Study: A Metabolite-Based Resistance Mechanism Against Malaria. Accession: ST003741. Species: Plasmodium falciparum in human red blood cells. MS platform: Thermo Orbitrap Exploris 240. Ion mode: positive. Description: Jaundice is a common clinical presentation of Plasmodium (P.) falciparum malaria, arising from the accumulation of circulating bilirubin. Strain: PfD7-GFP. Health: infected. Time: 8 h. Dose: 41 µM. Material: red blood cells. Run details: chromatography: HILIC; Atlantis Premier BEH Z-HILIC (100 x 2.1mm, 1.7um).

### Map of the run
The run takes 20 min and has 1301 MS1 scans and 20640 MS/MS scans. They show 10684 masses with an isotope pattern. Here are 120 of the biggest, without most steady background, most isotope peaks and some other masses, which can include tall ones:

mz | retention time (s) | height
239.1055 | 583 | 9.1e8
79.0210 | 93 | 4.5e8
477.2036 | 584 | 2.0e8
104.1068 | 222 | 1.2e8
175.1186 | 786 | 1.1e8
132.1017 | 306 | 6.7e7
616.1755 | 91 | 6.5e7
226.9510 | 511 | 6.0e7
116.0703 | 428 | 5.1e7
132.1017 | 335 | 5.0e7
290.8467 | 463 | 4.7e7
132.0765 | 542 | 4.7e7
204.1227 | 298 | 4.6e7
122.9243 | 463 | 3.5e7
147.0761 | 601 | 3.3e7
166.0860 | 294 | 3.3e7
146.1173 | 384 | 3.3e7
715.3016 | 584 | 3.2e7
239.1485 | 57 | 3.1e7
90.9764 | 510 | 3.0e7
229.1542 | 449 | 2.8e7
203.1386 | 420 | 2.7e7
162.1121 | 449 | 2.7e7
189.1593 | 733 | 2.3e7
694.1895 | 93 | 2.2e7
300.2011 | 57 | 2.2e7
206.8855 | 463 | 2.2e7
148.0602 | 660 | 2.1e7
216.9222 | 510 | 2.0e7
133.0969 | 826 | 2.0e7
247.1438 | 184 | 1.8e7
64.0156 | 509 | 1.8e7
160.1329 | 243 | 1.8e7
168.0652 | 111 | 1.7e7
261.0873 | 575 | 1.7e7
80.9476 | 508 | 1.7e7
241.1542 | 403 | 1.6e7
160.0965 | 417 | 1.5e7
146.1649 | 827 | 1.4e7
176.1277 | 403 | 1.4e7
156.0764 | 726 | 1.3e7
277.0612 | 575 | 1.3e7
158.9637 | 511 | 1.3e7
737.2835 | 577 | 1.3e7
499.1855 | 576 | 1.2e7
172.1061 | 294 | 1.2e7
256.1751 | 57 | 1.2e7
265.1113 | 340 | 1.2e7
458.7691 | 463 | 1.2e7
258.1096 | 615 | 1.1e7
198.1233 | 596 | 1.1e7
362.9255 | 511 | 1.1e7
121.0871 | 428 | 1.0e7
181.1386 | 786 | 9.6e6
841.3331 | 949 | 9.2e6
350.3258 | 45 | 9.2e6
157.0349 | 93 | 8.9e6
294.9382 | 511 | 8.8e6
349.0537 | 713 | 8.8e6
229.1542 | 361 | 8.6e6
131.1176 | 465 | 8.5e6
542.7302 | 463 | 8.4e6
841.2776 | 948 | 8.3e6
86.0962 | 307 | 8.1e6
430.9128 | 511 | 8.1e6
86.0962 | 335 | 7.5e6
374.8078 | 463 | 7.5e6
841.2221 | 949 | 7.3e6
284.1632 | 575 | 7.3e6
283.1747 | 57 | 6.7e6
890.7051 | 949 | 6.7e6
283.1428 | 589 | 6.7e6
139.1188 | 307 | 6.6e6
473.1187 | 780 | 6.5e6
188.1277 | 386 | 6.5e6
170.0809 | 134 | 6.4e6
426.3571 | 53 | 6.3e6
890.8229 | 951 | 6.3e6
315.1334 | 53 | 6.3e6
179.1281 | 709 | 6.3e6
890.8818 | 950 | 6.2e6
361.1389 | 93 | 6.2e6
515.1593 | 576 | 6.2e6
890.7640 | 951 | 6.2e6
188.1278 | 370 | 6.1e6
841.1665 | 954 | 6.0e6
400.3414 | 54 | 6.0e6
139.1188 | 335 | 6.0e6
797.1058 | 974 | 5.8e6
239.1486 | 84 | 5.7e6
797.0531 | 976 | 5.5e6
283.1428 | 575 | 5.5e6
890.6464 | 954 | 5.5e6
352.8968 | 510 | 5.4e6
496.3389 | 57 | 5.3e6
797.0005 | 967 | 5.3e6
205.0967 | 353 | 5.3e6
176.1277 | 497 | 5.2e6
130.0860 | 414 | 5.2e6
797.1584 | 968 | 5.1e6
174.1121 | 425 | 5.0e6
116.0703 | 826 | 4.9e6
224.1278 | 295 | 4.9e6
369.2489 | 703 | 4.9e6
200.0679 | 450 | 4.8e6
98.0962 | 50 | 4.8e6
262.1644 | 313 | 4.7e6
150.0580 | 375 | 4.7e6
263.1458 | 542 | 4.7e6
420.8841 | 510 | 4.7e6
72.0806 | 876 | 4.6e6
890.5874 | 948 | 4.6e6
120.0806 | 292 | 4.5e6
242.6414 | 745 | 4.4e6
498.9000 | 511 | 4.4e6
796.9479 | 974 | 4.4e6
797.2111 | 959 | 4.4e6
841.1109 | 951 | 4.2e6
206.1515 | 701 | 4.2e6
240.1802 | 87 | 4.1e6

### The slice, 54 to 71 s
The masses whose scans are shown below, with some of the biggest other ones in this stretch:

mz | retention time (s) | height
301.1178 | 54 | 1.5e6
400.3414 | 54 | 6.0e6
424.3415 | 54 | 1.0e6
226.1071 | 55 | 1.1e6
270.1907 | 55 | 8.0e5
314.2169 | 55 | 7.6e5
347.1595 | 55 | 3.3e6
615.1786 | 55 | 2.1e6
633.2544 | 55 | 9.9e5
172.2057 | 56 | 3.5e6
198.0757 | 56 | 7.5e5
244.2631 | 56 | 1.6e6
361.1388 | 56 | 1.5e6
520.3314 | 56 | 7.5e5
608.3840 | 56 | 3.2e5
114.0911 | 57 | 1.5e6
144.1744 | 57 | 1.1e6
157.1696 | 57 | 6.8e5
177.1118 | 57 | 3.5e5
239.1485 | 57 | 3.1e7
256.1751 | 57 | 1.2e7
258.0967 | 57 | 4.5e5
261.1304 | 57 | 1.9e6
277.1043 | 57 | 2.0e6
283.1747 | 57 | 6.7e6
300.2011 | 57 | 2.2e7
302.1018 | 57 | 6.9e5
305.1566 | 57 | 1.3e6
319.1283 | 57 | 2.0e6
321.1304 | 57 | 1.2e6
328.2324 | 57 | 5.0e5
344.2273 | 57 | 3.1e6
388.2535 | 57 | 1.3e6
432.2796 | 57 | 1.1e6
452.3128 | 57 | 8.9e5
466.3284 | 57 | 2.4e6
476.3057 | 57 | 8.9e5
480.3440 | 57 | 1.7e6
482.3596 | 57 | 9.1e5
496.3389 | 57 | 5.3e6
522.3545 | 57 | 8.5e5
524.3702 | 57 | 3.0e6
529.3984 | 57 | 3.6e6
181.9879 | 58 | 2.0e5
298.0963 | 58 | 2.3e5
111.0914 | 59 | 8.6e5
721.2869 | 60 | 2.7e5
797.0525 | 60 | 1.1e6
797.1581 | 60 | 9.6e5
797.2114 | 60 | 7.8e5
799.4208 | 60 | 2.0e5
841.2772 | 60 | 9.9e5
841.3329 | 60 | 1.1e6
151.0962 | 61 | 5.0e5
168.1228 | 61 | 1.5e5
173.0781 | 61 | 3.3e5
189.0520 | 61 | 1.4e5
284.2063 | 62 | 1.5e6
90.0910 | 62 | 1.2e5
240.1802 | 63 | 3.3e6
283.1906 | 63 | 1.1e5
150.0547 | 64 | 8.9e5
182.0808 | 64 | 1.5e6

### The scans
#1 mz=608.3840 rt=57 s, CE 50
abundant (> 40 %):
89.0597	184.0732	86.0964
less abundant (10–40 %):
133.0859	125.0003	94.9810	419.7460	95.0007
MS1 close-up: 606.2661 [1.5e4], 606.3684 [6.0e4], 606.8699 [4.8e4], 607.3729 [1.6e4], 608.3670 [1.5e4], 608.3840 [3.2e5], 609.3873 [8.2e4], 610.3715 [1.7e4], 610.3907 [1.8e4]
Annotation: Fragments with one fitting formula: 133.0859 C6H13O3+, 89.0597 C4H9O2+, 86.0964 C5H12N+. Often a marker: 133.0859 (polyethylene glycol unit), 89.0597 (polyethylene glycol unit); isomers are possible.

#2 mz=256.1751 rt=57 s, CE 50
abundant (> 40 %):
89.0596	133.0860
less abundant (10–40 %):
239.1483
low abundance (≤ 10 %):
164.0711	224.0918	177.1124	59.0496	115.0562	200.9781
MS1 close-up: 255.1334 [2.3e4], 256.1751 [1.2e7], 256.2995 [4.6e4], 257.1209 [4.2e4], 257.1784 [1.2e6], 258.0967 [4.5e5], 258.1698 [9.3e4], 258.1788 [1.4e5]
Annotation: Likely pentaethylene glycol, OCCOCCOCCOCCOCCO (C10H22O6, [M+NH4]+). Likely class: Organooxygen compounds.
Peaks: 239.1483: C10H23O6+; 177.1124: C8H17O4+; 133.0860: C6H13O3+; 89.0596: C4H9O2+; 59.0496: C3H7O+
Ranked candidates for C10H22O6 [M+NH4]+: pentaethylene glycol, OCCOCCOCCOCCOCCO, p=0.89; something else, p=0.11

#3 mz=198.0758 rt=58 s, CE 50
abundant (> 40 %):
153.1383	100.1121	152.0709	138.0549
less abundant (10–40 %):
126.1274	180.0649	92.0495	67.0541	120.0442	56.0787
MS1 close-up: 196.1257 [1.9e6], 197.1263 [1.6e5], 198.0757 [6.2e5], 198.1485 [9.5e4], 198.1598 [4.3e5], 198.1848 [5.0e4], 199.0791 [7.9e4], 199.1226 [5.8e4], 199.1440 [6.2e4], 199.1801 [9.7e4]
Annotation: C9H12NO4+; most likely C9H11NO4 as [M+H]+. No structure assigned. Much of the strong signal is not assigned to this ion.

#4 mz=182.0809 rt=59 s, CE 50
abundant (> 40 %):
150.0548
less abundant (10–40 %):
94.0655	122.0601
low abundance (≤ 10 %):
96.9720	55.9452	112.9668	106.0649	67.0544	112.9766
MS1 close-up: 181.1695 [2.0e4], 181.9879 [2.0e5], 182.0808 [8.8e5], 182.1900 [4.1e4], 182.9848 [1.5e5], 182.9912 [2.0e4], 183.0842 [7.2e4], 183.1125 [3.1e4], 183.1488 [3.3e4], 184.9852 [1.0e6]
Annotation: C9H12NO3+; most likely C9H11NO3 as [M+H]+. No structure assigned.
Peaks: 150.0548: C8H8NO2+; 122.0601: C7H8NO+; 106.0649: C7H8N+; 94.0655: C6H8N+; 67.0544: C5H7+
Ranked candidates for C9H11NO3 [M+H]+: 3-hydroxy-5-(methoxymethyl)-2-methylpyridine-4-carbaldehyde, COCc1cnc(C)c(O)c1C=O, p=0.13; 1-methoxy-6-methyl-1,3-dihydrofuro[3,4-c]pyridin-7-ol, COC1OCc2cnc(C)c(O)c21, p=0.07; something else, p=0.80

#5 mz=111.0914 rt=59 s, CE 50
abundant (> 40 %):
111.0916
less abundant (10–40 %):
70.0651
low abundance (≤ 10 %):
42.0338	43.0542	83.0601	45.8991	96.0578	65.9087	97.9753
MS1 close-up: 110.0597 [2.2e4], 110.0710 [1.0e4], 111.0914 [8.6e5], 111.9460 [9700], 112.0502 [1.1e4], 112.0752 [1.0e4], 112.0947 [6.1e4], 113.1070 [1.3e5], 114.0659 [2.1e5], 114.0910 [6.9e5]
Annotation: Ion formula C6H11N2+; adduct and structure open.
Peaks: 111.0916: C6H11N2+ (precursor); 83.0601: C4H7N2+; 70.0651: C4H8N+; 43.0542: C3H7+; 42.0338: C2H4N+

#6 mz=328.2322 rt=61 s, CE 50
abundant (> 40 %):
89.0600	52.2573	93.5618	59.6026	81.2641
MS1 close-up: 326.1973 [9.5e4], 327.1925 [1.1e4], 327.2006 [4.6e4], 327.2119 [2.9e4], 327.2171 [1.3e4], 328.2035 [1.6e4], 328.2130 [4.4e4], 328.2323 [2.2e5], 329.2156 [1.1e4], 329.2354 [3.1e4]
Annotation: Best ion formula, uncertain: C14H34NO7+. This ion alone may not settle the call. Much of the strong signal is not assigned to this ion.

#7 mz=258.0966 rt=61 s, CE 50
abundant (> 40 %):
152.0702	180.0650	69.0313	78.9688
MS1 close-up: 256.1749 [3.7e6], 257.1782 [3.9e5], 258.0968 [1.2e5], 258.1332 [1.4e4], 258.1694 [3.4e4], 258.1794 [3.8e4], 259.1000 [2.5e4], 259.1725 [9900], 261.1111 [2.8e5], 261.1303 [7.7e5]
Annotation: Best ion formula, uncertain: C11H16NO6+.
Peaks: 180.0650: C9H10NO3+; 152.0702: C8H10NO2+
Ranked candidates for C11H15NO6 [M+H]+: COCCC(C(=O)O)N1C(=O)C2CCC(O2)C1=O, p=0.11; something else, p=0.89

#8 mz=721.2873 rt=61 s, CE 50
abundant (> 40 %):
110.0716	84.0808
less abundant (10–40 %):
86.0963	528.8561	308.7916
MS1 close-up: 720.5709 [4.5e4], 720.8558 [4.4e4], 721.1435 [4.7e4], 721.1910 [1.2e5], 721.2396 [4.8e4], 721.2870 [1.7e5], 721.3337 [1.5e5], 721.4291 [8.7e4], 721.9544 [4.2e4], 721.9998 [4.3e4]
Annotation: Fragments with one fitting formula: 110.0716 C5H8N3+, 86.0963 C5H12N+, 84.0808 C5H10N+. Often a marker: 110.0716 (histidine immonium), 86.0963 (leucine or isoleucine immonium), 84.0808 (lysine or pipecolate immonium); isomers are possible. The spectrum may be mixed.

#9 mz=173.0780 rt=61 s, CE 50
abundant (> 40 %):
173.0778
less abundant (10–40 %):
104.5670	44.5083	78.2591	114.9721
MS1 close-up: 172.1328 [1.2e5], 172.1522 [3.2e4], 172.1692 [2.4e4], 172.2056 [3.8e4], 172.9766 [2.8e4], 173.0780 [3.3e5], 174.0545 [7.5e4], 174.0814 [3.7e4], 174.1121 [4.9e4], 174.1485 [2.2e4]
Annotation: Ion formula C6H14NaO4+; adduct and structure open. This ion alone may not settle the call. Much of the strong signal is not assigned to this ion.

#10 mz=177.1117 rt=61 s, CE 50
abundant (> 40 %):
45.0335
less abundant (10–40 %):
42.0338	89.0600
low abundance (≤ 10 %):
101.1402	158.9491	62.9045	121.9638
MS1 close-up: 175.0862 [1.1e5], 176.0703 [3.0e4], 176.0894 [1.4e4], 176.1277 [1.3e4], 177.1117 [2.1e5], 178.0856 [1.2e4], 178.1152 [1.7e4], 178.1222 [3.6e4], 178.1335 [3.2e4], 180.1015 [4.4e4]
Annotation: C8H17O4+; most likely C8H16O4 as [M+H]+. No structure assigned. This scan alone may not settle the call.
Peaks: 89.0600: C4H9O2+; 45.0335: C2H5O+
Ranked candidates for C8H16O4 [M+H]+: Metaldehyde, CC1OC(C)OC(C)OC(C)O1, p=0.11; something else, p=0.89

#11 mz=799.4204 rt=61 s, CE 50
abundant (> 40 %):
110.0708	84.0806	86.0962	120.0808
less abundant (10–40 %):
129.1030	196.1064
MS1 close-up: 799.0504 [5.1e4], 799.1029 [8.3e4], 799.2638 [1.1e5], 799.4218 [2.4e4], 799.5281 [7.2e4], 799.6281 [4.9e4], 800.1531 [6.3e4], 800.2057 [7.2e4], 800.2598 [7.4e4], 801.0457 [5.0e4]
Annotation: Fragments with one fitting formula: 120.0808 C8H10N+, 110.0708 C5H8N3+, 86.0962 C5H12N+, 84.0806 C5H10N+. Often a marker: 120.0808 (phenylalanine immonium), 110.0708 (histidine immonium), 86.0962 (leucine or isoleucine immonium); isomers are possible. The spectrum may be mixed.

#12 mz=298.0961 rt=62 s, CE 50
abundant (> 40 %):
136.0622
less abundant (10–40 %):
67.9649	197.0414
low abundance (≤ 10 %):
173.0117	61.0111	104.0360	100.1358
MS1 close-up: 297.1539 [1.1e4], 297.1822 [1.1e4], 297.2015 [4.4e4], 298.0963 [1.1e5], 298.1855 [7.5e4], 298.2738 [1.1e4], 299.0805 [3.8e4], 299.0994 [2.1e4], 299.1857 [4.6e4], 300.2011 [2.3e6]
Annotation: C11H16N5O3S+; most likely C11H15N5O3S as [M+H]+. No structure assigned. This scan alone may not settle the call.
Peaks: 173.0117: C4H5N4O2S+; 136.0622: C5H6N5+; 61.0111: C2H5S+
Ranked candidates for C11H15N5O3S [M+H]+: 5'-methylthioadenosine, CSCC1OC(n2cnc3c(N)ncnc32)C(O)C1O, p=0.11; something else, p=0.89

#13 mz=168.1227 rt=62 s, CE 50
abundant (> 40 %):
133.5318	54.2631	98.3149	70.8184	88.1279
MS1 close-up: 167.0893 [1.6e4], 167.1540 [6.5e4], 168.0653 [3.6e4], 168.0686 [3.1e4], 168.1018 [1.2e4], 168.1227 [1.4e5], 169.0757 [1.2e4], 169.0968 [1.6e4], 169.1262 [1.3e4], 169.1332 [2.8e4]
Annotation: Comes out with scan 9, and the two masses fit one molecule, C6H14O4, as [M+Na]+ there and [M+NH4]+ here. The ion is then C6H18NO4+.

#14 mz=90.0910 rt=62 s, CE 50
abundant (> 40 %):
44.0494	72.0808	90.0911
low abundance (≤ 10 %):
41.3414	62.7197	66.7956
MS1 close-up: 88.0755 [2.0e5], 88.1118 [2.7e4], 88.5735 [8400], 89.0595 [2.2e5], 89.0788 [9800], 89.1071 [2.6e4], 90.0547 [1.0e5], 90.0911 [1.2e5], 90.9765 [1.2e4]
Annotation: C4H12NO+; most likely C4H11NO as [M+H]+. No structure assigned. Likely class: Organonitrogen compounds.
Peaks: 90.0911: C4H12NO+ (precursor); 72.0808: C4H10N+; 44.0494: C2H6N+
Ranked candidates for C4H11NO [M+H]+: 2-(ethylamino)ethanol, CCNCCO, p=0.27; Dimethylethanolamine, CN(C)CCO, p=0.25; 3-(methylamino)propan-1-ol, CNCCCO, p=0.05; something else, p=0.43

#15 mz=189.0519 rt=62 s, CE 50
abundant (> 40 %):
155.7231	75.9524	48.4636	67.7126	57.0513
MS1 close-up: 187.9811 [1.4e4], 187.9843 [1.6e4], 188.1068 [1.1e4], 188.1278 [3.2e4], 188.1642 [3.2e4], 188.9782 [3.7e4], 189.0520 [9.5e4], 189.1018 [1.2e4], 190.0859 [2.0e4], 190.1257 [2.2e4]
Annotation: Comes out with scan 9, and the two masses fit one molecule, C6H14O4, as [M+Na]+ there and [M+K]+ here. The ion is then C6H14KO4+.

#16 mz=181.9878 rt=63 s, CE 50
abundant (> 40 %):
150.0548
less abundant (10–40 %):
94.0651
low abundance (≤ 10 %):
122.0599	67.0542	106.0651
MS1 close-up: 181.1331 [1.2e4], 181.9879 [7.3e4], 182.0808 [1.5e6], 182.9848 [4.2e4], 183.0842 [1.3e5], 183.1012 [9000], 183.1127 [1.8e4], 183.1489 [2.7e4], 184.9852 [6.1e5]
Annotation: No annotation. The spectrum may be mixed.

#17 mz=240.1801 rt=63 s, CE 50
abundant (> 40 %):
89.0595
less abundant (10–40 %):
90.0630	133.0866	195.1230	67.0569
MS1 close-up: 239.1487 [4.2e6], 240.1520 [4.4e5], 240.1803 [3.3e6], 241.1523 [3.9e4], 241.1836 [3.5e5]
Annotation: Best ion formula, uncertain: C10H26NO5+.
Peaks: 195.1230: C8H19O5+; 89.0595: C4H9O2+

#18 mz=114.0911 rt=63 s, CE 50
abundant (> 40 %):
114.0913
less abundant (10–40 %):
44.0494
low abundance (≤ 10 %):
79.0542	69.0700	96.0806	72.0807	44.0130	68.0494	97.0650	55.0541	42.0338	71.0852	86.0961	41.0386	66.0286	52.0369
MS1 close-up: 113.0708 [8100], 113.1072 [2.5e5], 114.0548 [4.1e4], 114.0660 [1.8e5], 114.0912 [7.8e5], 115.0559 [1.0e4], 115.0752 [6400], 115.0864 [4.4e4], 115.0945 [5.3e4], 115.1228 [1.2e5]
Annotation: Likely Caprolactam, OC1=NCCCCC1 (C6H11NO, [M+H]+). Likely class: Lactams.
Peaks: 114.0913: C6H12NO+ (precursor); 97.0650: C6H9O+; 96.0806: C6H10N+; 86.0961: C5H12N+; 79.0542: C6H7+; 72.0807: C4H10N+; 71.0852: C5H11+; 69.0700: C5H9+; 68.0494: C4H6N+; 55.0541: C4H7+; 44.0494: C2H6N+; 44.0130: CH2NO+; 42.0338: C2H4N+; 41.0386: C3H5+
Ranked candidates for C6H11NO [M+H]+: Caprolactam, OC1=NCCCCC1, p=0.79; Cyclohexanone oxime, ON=C1CCCCC1, p=0.09; something else, p=0.12

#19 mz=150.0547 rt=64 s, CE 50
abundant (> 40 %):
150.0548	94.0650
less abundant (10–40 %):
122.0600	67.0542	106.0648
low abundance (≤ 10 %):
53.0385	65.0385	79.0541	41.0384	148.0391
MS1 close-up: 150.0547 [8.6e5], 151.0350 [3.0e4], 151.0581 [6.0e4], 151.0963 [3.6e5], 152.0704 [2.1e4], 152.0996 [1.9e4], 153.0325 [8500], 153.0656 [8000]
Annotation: Comes out with scan 4, which has this ion among its fragments, so it may be a piece broken off in the ion source. From this scan alone: Ion formula C8H8NO2+; adduct and structure open. Likely class: Pyridines and derivatives.
Peaks: 150.0548: C8H8NO2+ (precursor); 122.0600: C7H8NO+; 106.0648: C7H8N+; 94.0650: C6H8N+; 79.0541: C6H7+; 67.0542: C5H7+; 65.0385: C5H5+; 53.0385: C4H5+

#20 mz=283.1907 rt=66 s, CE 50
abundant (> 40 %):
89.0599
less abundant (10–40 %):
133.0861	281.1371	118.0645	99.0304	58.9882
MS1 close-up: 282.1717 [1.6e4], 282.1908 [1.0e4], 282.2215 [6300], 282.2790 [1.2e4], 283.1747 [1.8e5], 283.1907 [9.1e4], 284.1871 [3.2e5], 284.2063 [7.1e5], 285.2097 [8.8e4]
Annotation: Fragments with one fitting formula: 133.0861 C6H13O3+, 89.0599 C4H9O2+. Often a marker: 133.0861 (polyethylene glycol unit), 89.0599 (polyethylene glycol unit); isomers are possible. The spectrum may be mixed.

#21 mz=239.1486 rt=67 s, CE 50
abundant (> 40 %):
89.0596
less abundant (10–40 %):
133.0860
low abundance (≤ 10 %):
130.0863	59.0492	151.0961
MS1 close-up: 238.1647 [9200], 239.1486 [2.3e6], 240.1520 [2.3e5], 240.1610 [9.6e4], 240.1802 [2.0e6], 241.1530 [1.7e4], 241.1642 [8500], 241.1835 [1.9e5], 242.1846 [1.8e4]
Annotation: Comes out with scan 2, and the two masses fit one molecule, C10H22O6, as [M+NH4]+ there and [M+H]+ here. The ion is then C10H23O6+.
Peaks: 133.0860: C6H13O3+; 89.0596: C4H9O2+; 59.0492: C3H7O+

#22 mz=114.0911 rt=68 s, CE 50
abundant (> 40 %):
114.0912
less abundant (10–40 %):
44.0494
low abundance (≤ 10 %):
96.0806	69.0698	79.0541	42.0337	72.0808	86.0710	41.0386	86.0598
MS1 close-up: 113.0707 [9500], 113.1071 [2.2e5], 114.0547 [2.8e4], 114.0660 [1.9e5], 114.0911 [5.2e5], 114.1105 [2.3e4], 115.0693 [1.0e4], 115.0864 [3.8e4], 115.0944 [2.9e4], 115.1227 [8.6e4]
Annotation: Ion formula C6H12NO+; adduct and structure open.
Peaks: 114.0912: C6H12NO+ (precursor); 96.0806: C6H10N+; 86.0598: C4H8NO+; 79.0541: C6H7+; 72.0808: C4H10N+; 69.0698: C5H9+; 44.0494: C2H6N+; 42.0337: C2H4N+; 41.0386: C3H5+

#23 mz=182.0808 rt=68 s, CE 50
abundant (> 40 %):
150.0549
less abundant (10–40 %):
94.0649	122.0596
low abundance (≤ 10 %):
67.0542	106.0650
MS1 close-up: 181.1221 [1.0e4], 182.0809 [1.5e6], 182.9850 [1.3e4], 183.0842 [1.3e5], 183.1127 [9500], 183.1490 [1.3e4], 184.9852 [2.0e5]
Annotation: C9H12NO3+; most likely C9H11NO3 as [M+H]+. No structure assigned.
Peaks: 150.0549: C8H8NO2+; 122.0596: C7H8NO+; 106.0650: C7H8N+; 94.0649: C6H8N+; 67.0542: C5H7+
Ranked candidates for C9H11NO3 [M+H]+: 3-hydroxy-5-(methoxymethyl)-2-methylpyridine-4-carbaldehyde, COCc1cnc(C)c(O)c1C=O, p=0.13; 1-methoxy-6-methyl-1,3-dihydrofuro[3,4-c]pyridin-7-ol, COC1OCc2cnc(C)c(O)c21, p=0.07; something else, p=0.80

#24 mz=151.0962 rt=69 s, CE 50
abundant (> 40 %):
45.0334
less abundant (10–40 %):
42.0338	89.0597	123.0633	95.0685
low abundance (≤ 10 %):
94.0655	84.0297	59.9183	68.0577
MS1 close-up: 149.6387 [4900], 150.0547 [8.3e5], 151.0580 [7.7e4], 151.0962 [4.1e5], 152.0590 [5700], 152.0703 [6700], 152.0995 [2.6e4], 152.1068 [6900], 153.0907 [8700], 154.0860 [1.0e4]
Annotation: Appears at about the same time as scan 9, and together they fit one molecule, C6H14O4, as [M+Na]+ there and [M+H]+ here. Likely Triethylene glycol, OCCOCCOCCO (C6H14O4, [M+H]+).
Peaks: 89.0597: C4H9O2+; 45.0334: C2H5O+
Ranked candidates for C6H14O4 [M+H]+: Triethylene glycol, OCCOCCOCCO, p=0.77; something else, p=0.23

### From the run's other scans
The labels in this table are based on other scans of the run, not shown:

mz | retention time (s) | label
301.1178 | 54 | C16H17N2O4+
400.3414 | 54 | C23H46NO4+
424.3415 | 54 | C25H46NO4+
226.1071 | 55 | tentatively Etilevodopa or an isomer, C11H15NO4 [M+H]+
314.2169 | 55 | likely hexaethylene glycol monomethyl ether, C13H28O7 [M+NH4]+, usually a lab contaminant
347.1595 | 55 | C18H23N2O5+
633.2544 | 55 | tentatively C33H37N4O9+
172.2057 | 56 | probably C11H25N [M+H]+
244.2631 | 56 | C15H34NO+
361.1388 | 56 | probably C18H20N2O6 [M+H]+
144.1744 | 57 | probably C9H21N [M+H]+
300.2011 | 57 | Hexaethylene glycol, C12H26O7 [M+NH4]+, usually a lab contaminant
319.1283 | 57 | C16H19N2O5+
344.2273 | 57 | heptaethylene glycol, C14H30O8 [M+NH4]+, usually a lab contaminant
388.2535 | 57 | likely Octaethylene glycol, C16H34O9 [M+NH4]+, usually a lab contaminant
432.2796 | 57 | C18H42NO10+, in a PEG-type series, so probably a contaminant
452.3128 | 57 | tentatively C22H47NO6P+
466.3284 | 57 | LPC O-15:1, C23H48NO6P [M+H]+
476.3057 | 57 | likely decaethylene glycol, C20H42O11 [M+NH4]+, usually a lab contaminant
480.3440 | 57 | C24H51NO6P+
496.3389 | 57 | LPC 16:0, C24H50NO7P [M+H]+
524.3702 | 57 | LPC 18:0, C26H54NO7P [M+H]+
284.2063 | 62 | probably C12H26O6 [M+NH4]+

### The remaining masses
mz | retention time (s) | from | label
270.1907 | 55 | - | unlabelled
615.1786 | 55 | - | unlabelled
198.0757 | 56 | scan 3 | probably C9H11NO4 [M+H]+ (the spectrum may be mixed)
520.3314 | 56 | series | probably an ethoxylated polymer, in a series with steps of C2H4O
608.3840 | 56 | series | probably an ethoxylated polymer, in a series with steps of C2H4O
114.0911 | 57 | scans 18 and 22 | likely Caprolactam, C6H11NO [M+H]+, usually a lab contaminant
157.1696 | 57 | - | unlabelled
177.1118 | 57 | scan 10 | probably C8H16O4 [M+H]+
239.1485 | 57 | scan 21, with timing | probably [M+H]+ of the molecule that gives 256.1751 (likely pentaethylene glycol), usually a lab contaminant
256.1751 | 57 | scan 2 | likely pentaethylene glycol, C10H22O6 [M+NH4]+, usually a lab contaminant
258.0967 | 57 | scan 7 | tentatively C11H16NO6+
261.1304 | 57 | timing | probably [M+Na]+ of the molecule that gives 256.1751 (likely pentaethylene glycol), usually a lab contaminant
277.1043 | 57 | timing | probably [M+K]+ of the molecule that gives 256.1751 (likely pentaethylene glycol), usually a lab contaminant
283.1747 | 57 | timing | probably [M+H]+ of the molecule that gives 300.2011 (Hexaethylene glycol), usually a lab contaminant
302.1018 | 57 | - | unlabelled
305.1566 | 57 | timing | probably [M+Na]+ of the molecule that gives 300.2011 (Hexaethylene glycol), usually a lab contaminant
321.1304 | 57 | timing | probably [M+K]+ of the molecule that gives 300.2011 (Hexaethylene glycol), usually a lab contaminant
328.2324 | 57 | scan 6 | tentatively C14H34NO7+ (the spectrum may be mixed)
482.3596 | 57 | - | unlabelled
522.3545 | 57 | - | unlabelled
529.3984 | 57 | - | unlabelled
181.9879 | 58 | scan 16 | unlabelled
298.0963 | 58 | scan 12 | probably C11H15N5O3S [M+H]+
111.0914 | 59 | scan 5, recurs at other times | C6H11N2+ (perhaps background, or a peak's tail)
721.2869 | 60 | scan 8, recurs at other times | unlabelled (perhaps background, or a peak's tail)
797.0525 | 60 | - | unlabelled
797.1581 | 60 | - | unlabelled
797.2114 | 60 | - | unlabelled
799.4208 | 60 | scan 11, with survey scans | probably an isotope peak of 797.4211
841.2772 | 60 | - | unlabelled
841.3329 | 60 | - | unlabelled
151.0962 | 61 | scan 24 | likely Triethylene glycol, C6H14O4 [M+H]+, usually a lab contaminant
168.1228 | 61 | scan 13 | tentatively C6H18NO4+ (the spectrum may be mixed)
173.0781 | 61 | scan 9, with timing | probably [M+Na]+ of the molecule that gives 151.0962 (likely Triethylene glycol), usually a lab contaminant
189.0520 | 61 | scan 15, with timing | probably [M+K]+ of the molecule that gives 151.0962 (likely Triethylene glycol), usually a lab contaminant
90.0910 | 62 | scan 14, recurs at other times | probably C4H11NO [M+H]+ (perhaps background, or a peak's tail)
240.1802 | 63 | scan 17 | tentatively C10H26NO5+
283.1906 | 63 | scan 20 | unlabelled
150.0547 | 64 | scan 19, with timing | C8H8NO2+, probably an in-source fragment of the molecule that gives 182.0808 (C9H11NO3)
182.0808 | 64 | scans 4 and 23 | probably C9H11NO3 [M+H]+

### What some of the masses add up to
- At 57 s, 4 masses probably come from one molecule, likely pentaethylene glycol (C10H22O6), usually a lab contaminant: 256.1751 [M+NH4]+, 239.1485 [M+H]+, 261.1304 [M+Na]+ and 277.1043 [M+K]+.
- At 57 s, 4 masses probably come from one molecule, Hexaethylene glycol (C12H26O7), usually a lab contaminant: 300.2011 [M+NH4]+, 283.1747 [M+H]+, 305.1566 [M+Na]+ and 321.1304 [M+K]+.
- At 61 s, 3 masses probably come from one molecule, likely Triethylene glycol (C6H14O4), usually a lab contaminant: 151.0962 [M+H]+, 173.0781 [M+Na]+ and 189.0520 [M+K]+.
- At 64 s, 2 masses probably come from one molecule, C9H11NO3: 182.0808 [M+H]+ and 150.0547 fragment.